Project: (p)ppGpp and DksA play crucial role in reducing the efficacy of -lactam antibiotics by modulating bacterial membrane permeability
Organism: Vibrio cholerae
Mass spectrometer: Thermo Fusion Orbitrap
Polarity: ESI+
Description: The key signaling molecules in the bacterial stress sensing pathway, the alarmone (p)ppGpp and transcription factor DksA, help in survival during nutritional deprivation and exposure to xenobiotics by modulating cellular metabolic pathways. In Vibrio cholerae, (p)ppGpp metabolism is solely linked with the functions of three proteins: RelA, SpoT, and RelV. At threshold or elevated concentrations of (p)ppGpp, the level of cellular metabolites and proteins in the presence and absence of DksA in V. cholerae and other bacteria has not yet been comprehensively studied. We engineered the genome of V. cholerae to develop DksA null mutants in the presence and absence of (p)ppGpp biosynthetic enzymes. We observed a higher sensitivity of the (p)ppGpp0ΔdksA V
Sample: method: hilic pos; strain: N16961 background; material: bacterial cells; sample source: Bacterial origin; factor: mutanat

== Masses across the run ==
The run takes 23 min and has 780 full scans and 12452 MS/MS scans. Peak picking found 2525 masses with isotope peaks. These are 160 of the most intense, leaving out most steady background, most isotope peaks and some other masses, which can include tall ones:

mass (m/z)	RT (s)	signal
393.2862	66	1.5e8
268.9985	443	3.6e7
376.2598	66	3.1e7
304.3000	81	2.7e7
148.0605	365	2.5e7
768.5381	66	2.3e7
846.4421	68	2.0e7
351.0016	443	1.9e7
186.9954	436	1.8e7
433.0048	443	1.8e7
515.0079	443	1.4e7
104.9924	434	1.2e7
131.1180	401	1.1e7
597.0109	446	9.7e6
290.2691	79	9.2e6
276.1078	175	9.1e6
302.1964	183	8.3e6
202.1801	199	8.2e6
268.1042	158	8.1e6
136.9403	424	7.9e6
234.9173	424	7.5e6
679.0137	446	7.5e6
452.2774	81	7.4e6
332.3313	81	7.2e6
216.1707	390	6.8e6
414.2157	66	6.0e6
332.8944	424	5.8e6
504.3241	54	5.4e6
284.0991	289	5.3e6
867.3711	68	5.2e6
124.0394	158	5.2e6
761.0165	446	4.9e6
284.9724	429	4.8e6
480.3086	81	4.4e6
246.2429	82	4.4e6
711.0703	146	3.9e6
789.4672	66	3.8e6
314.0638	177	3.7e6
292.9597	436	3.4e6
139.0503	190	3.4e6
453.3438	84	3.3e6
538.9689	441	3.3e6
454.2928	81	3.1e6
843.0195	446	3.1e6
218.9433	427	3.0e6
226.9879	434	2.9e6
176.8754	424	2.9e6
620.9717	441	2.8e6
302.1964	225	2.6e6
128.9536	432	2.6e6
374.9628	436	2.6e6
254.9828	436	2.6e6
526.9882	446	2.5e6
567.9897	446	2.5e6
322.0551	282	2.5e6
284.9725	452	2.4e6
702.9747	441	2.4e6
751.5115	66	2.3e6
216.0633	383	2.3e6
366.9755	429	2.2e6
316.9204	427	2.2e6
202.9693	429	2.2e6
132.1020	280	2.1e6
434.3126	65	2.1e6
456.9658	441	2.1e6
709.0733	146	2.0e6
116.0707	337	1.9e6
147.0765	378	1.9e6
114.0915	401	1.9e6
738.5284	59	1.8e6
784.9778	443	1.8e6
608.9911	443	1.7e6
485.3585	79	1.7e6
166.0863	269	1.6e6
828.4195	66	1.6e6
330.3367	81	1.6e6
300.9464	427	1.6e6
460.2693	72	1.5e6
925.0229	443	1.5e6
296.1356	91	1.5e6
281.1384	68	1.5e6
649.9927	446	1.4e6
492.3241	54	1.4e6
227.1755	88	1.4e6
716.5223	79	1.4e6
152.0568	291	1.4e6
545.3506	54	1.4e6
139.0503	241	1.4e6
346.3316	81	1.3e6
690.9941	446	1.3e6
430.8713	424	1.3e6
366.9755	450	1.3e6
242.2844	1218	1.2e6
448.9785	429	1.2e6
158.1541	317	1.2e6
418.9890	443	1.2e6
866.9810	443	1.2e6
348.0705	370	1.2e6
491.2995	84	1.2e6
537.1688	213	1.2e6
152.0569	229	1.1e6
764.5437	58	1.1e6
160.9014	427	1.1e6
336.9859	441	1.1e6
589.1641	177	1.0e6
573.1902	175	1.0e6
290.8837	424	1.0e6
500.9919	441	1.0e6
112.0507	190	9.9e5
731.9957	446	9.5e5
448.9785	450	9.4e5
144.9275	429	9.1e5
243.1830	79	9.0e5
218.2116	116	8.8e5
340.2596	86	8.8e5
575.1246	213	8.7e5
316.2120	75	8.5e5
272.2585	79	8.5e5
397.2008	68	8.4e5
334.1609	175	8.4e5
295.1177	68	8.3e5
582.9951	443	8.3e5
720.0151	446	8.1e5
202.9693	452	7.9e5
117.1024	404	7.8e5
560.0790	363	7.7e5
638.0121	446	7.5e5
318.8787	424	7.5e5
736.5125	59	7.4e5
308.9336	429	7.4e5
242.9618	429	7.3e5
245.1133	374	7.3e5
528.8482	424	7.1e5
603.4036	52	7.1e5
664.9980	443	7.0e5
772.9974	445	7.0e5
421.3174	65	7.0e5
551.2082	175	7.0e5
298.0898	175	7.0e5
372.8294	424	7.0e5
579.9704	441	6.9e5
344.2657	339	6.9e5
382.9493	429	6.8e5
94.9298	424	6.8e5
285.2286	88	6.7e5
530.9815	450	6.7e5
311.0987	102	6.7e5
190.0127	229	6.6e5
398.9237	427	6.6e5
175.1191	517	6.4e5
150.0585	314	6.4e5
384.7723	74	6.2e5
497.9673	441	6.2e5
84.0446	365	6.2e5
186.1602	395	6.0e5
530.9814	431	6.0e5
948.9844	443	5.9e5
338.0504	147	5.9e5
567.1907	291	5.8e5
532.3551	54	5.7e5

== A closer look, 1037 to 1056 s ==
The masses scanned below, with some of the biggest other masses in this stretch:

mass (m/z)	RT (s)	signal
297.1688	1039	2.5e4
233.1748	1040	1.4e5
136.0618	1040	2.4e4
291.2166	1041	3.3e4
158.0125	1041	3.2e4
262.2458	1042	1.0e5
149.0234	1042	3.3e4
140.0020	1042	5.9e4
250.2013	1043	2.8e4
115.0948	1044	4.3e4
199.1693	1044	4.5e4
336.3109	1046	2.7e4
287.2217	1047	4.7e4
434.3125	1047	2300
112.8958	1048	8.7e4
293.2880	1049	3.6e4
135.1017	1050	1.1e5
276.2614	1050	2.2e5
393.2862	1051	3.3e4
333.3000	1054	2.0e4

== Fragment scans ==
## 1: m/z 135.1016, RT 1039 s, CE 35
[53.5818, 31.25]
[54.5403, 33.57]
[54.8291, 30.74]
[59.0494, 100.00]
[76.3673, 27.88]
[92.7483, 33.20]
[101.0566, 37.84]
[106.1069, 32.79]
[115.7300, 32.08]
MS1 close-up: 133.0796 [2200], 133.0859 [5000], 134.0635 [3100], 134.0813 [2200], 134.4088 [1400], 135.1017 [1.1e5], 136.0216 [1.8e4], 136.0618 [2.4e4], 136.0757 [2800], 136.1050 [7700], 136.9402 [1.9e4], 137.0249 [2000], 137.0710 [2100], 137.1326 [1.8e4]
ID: C6H15O3+; most likely C6H14O3 as [M+H]+. No structure assigned. Much of the strong signal is not assigned to this ion.

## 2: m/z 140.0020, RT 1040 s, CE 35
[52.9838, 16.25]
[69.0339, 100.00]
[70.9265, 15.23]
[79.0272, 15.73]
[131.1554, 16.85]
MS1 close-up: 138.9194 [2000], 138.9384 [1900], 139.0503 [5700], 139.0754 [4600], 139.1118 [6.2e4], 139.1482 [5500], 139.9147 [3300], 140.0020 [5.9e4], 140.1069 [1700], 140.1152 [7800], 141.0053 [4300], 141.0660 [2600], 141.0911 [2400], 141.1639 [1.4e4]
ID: No annotation.

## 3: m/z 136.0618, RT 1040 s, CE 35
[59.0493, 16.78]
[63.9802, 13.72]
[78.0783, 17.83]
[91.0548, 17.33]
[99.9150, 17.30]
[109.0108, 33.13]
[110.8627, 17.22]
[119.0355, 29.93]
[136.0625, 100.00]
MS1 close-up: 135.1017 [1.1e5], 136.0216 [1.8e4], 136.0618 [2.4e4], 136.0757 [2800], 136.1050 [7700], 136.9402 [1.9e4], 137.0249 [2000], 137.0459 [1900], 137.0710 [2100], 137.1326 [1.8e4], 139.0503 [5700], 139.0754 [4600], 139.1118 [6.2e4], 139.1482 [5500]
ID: Best ion formula, uncertain: C5H6N5+. The spectrum may be mixed.

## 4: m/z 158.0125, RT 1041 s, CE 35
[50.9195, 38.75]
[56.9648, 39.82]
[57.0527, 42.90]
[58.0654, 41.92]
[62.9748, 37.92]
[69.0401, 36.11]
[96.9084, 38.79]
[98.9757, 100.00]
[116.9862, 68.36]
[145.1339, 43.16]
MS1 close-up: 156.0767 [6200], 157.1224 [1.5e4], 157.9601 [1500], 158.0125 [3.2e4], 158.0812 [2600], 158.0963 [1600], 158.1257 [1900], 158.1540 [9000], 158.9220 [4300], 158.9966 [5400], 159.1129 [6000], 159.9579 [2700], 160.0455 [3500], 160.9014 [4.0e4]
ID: Likely inorganic or metal-containing ion.

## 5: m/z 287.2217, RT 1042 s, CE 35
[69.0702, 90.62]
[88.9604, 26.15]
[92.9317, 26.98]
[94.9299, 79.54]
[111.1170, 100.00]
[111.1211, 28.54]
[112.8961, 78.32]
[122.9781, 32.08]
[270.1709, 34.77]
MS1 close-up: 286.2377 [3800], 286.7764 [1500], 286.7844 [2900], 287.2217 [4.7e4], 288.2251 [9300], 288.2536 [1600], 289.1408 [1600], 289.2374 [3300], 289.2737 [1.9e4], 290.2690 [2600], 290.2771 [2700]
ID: Likely 2,2,4-Trimethyl-1,3-pentadienol diisobutyrate, CC(C)C(=O)OCC(C)(C)C(OC(=O)C(C)C)C(C)C (C16H30O4, [M+H]+). Much of the strong signal is not assigned to this ion.

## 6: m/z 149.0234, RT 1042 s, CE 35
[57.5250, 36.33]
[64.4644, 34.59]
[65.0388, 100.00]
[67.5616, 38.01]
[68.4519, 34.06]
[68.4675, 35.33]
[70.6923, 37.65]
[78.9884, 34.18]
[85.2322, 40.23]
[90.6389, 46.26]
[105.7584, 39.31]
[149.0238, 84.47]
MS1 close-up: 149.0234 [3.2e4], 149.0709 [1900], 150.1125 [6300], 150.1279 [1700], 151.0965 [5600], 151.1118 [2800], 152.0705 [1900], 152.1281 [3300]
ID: The ion is C8H5O3+. This scan alone may not settle the call. Much of the strong signal is not assigned to this ion.

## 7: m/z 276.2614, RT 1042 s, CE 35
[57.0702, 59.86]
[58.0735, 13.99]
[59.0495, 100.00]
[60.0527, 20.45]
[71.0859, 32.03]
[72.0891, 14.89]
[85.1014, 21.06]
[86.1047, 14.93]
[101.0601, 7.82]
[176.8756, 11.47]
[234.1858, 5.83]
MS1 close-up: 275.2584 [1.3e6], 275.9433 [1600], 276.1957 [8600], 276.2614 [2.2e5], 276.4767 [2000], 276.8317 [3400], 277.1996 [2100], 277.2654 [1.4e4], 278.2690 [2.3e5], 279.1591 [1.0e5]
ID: C16H35O3+; most likely C16H34O3 as [M+H]+. No structure assigned. What was isolated is the M+1 isotope of that ion.

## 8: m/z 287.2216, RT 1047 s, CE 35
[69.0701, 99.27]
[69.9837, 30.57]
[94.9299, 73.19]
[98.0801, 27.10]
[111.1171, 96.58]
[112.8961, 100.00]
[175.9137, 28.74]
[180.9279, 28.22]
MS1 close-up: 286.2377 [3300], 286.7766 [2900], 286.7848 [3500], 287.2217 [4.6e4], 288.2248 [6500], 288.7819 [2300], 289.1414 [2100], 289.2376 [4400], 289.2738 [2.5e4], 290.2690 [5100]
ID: Likely 2,2,4-Trimethyl-1,3-pentadienol diisobutyrate, CC(C)C(=O)OCC(C)(C)C(OC(=O)C(C)C)C(C)C (C16H30O4, [M+H]+). Much of the strong signal is not assigned to this ion.

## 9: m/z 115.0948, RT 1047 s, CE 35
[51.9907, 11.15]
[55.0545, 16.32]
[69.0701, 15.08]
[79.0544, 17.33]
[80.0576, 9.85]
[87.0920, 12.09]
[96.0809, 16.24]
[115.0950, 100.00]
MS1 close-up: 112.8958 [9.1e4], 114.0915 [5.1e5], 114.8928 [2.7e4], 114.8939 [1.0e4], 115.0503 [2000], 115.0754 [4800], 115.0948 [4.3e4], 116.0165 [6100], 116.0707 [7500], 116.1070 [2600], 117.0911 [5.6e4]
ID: Tentatively Caprolactam, OC1=NCCCCC1 (C6H11NO, [M+H]+). What was isolated is the M+1 isotope of that ion. The spectrum may be mixed.

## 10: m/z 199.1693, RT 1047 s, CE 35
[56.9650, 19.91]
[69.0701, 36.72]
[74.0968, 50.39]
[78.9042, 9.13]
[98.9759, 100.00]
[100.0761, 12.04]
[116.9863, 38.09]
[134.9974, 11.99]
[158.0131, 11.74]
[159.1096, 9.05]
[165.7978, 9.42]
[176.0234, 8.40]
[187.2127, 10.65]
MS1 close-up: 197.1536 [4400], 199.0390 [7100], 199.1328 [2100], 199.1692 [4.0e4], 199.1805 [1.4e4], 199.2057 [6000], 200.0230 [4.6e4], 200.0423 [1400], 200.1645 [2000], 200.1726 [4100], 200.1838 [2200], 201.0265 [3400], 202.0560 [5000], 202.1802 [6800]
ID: Best ion formula, uncertain: C12H23O2+. Much of the strong signal is not assigned to this ion.

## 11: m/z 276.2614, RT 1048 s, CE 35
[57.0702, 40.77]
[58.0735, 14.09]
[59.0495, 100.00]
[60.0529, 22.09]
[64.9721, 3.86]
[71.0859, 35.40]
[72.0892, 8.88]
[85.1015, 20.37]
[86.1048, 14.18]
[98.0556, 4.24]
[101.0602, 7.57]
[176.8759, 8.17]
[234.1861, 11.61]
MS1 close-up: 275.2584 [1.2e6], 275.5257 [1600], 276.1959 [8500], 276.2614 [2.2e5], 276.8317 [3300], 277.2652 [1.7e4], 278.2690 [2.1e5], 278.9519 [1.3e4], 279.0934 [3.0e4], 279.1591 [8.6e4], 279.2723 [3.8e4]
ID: C16H35O3+; most likely C16H34O3 as [M+H]+. No structure assigned. What was isolated is the M+1 isotope of that ion.

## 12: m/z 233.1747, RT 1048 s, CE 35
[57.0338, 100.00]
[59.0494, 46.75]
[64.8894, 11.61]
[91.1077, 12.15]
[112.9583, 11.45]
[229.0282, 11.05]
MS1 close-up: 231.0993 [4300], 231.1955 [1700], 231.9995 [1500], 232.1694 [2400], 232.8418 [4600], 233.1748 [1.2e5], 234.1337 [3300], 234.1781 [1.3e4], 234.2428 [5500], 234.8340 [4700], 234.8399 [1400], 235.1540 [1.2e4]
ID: Best ion formula, uncertain: C12H25O4+.
Fragment ions: m/z 59.0494 C3H7O+; m/z 57.0338 C3H5O+

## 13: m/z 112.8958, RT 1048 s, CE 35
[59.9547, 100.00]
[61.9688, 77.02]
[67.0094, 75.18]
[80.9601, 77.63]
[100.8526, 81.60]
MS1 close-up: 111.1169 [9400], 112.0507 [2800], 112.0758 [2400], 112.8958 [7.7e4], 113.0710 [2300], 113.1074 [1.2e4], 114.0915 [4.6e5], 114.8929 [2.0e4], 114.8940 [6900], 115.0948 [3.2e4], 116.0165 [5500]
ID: Likely inorganic or metal-containing ion.

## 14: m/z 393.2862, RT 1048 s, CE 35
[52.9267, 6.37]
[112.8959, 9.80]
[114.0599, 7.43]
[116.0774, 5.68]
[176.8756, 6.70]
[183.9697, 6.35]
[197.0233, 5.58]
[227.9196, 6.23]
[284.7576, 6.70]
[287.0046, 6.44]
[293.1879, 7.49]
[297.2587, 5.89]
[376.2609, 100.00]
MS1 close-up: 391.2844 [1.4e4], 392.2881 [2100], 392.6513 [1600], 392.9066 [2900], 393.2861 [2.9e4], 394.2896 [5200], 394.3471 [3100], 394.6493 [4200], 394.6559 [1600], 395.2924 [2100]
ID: Best ion formula, uncertain: C21H37N4O3+. This scan alone may not settle the call.
Fragment ions: m/z 376.2609 C21H34N3O3+ (loss of NH3); m/z 293.1879 C16H25N2O3+

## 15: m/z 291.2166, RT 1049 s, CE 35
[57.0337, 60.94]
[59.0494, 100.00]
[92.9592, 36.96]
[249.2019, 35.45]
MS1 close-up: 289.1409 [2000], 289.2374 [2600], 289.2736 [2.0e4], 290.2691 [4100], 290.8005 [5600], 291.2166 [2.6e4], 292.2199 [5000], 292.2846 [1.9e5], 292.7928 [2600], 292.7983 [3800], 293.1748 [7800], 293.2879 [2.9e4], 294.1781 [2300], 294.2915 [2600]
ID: Best ion formula, uncertain: C15H31O5+.
Ranked candidates: 2-[2-[2-(2-prop-2-enoxypropoxy)propoxy]propoxy]propan-1-ol, C=CCOC(C)COC(C)COC(C)COC(C)CO as [M+H]+ (15%); PPG (5), CC(O)COC(C)COC(C)COC(C)COC(C)CO as [M+H-H2O]+ (4%); something else (81%)
Fragment ions: m/z 59.0494 C3H7O+; m/z 57.0337 C3H5O+

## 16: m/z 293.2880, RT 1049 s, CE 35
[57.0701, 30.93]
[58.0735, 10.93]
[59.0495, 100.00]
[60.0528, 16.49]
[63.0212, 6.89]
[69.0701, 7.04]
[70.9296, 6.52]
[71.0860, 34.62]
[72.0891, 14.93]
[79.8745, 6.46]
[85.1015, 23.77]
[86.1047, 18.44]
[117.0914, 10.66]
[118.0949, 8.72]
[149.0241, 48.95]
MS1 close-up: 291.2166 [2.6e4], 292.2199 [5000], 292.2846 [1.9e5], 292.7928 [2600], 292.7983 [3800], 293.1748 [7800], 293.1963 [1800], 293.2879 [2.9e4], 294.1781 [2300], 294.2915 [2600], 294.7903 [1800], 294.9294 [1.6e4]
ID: C16H38NO3+; most likely C16H34O3 as [M+NH4]+. No structure assigned. What was isolated is the M+1 isotope of that ion.

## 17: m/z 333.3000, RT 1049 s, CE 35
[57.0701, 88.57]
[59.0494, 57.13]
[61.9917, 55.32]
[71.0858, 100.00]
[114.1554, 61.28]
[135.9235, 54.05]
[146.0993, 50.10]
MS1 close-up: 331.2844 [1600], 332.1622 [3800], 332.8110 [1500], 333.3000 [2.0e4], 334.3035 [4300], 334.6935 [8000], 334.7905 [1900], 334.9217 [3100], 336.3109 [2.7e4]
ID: Best ion formula, uncertain: C19H41O4+.
Ranked candidates for C19H40O4 [M+H]+: CC(C)(C)COCCCOCCCCOCCCOC(C)(C)C (11%); 4-(3,7,11-trimethyldodecoxy)butane-1,2,3-triol, CC(C)CCCC(C)CCCC(C)CCOCC(O)C(O)CO (4%); 2-[2-(2-tridecoxyethoxy)ethoxy]ethanol, CCCCCCCCCCCCCOCCOCCOCCO (3%); something else (82%)
Fragment ions: m/z 71.0858 C5H11+; m/z 59.0494 C3H7O+; m/z 57.0701 C4H9+

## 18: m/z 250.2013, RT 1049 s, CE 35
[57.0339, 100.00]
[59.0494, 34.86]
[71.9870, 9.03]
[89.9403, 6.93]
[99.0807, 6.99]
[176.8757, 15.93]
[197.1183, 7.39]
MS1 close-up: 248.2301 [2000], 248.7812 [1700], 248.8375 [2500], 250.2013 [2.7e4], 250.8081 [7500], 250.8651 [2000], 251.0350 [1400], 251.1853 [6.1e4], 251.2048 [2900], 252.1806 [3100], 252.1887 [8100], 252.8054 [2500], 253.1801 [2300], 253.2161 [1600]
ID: Best ion formula, uncertain: C12H28NO4+.
Ranked candidates for C12H24O4 [M+NH4]+: C=CCOCC(C)OCC(C)OCC(C)O (31%); 2-[2-(2-prop-2-enoxypropoxy)propoxy]propan-1-ol, C=CCOC(C)COC(C)COC(C)CO (5%); something else (64%)
Fragment ions: m/z 99.0807 C6H11O+; m/z 59.0494 C3H7O+; m/z 57.0339 C3H5O+

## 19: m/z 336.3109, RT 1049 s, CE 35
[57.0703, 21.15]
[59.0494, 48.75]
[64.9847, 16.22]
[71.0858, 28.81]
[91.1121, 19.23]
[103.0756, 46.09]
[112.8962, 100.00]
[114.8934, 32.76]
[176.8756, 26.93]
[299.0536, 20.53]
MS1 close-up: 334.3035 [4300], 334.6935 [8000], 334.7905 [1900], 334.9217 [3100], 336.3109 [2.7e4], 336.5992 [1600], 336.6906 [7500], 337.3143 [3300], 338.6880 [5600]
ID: Best ion formula, uncertain: C18H42NO4+. Much of the strong signal is not assigned to this ion.

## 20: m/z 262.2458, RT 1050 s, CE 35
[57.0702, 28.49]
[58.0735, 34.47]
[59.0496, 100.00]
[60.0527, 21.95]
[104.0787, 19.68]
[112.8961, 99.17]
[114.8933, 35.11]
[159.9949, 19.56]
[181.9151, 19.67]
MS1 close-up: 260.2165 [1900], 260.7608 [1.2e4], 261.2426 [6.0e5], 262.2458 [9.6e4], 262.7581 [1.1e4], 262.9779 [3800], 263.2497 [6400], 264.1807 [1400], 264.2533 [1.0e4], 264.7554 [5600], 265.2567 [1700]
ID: The ion is C15H33O3+. What was isolated is the M+1 isotope of that ion.

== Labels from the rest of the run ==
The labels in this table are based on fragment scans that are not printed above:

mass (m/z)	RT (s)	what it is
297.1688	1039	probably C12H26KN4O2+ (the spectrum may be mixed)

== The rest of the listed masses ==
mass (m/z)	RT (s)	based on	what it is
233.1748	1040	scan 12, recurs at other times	tentatively C12H25O4+ (perhaps background, or a peak's tail)
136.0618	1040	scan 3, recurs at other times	tentatively C5H6N5+ (the spectrum may be mixed) (perhaps background, or a peak's tail)
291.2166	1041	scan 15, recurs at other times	tentatively C15H31O5+ (perhaps background, or a peak's tail)
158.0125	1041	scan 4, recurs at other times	probably an inorganic or metal-containing ion (perhaps background, or a peak's tail)
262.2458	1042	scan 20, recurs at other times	perhaps an isotope peak of C15H33O3+ (perhaps background, or a peak's tail)
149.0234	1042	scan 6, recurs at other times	probably C8H5O3+ (the spectrum may be mixed) (perhaps background, or a peak's tail)
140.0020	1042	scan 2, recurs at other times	not assigned (perhaps background, or a peak's tail)
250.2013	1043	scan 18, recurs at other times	tentatively C12H28NO4+ (perhaps background, or a peak's tail)
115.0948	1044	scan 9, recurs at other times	perhaps an isotope peak of C6H12NO+ (perhaps background, or a peak's tail)
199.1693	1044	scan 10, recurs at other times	tentatively C12H23O2+ (the spectrum may be mixed) (perhaps background, or a peak's tail)
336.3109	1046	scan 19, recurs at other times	tentatively C18H42NO4+ (the spectrum may be mixed) (perhaps background, or a peak's tail)
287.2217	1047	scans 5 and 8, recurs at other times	likely 2,2,4-Trimethyl-1,3-pentadienol diisobutyrate, C16H30O4 [M+H]+ (the spectrum may be mixed), usually a lab contaminant (perhaps background, or a peak's tail)
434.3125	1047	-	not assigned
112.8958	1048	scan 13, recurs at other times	probably an inorganic or metal-containing ion (perhaps background, or a peak's tail)
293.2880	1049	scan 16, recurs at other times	perhaps an isotope peak of C16H38NO3+ (perhaps background, or a peak's tail)
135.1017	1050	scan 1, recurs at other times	probably C6H14O3 [M+H]+ (the spectrum may be mixed) (perhaps background, or a peak's tail)
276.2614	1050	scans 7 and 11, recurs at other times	perhaps an isotope peak of C16H35O3+ (perhaps background, or a peak's tail)
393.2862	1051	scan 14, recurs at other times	tentatively C21H37N4O3+ (perhaps background, or a peak's tail)
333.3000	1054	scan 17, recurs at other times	tentatively C19H41O4+ (perhaps background, or a peak's tail)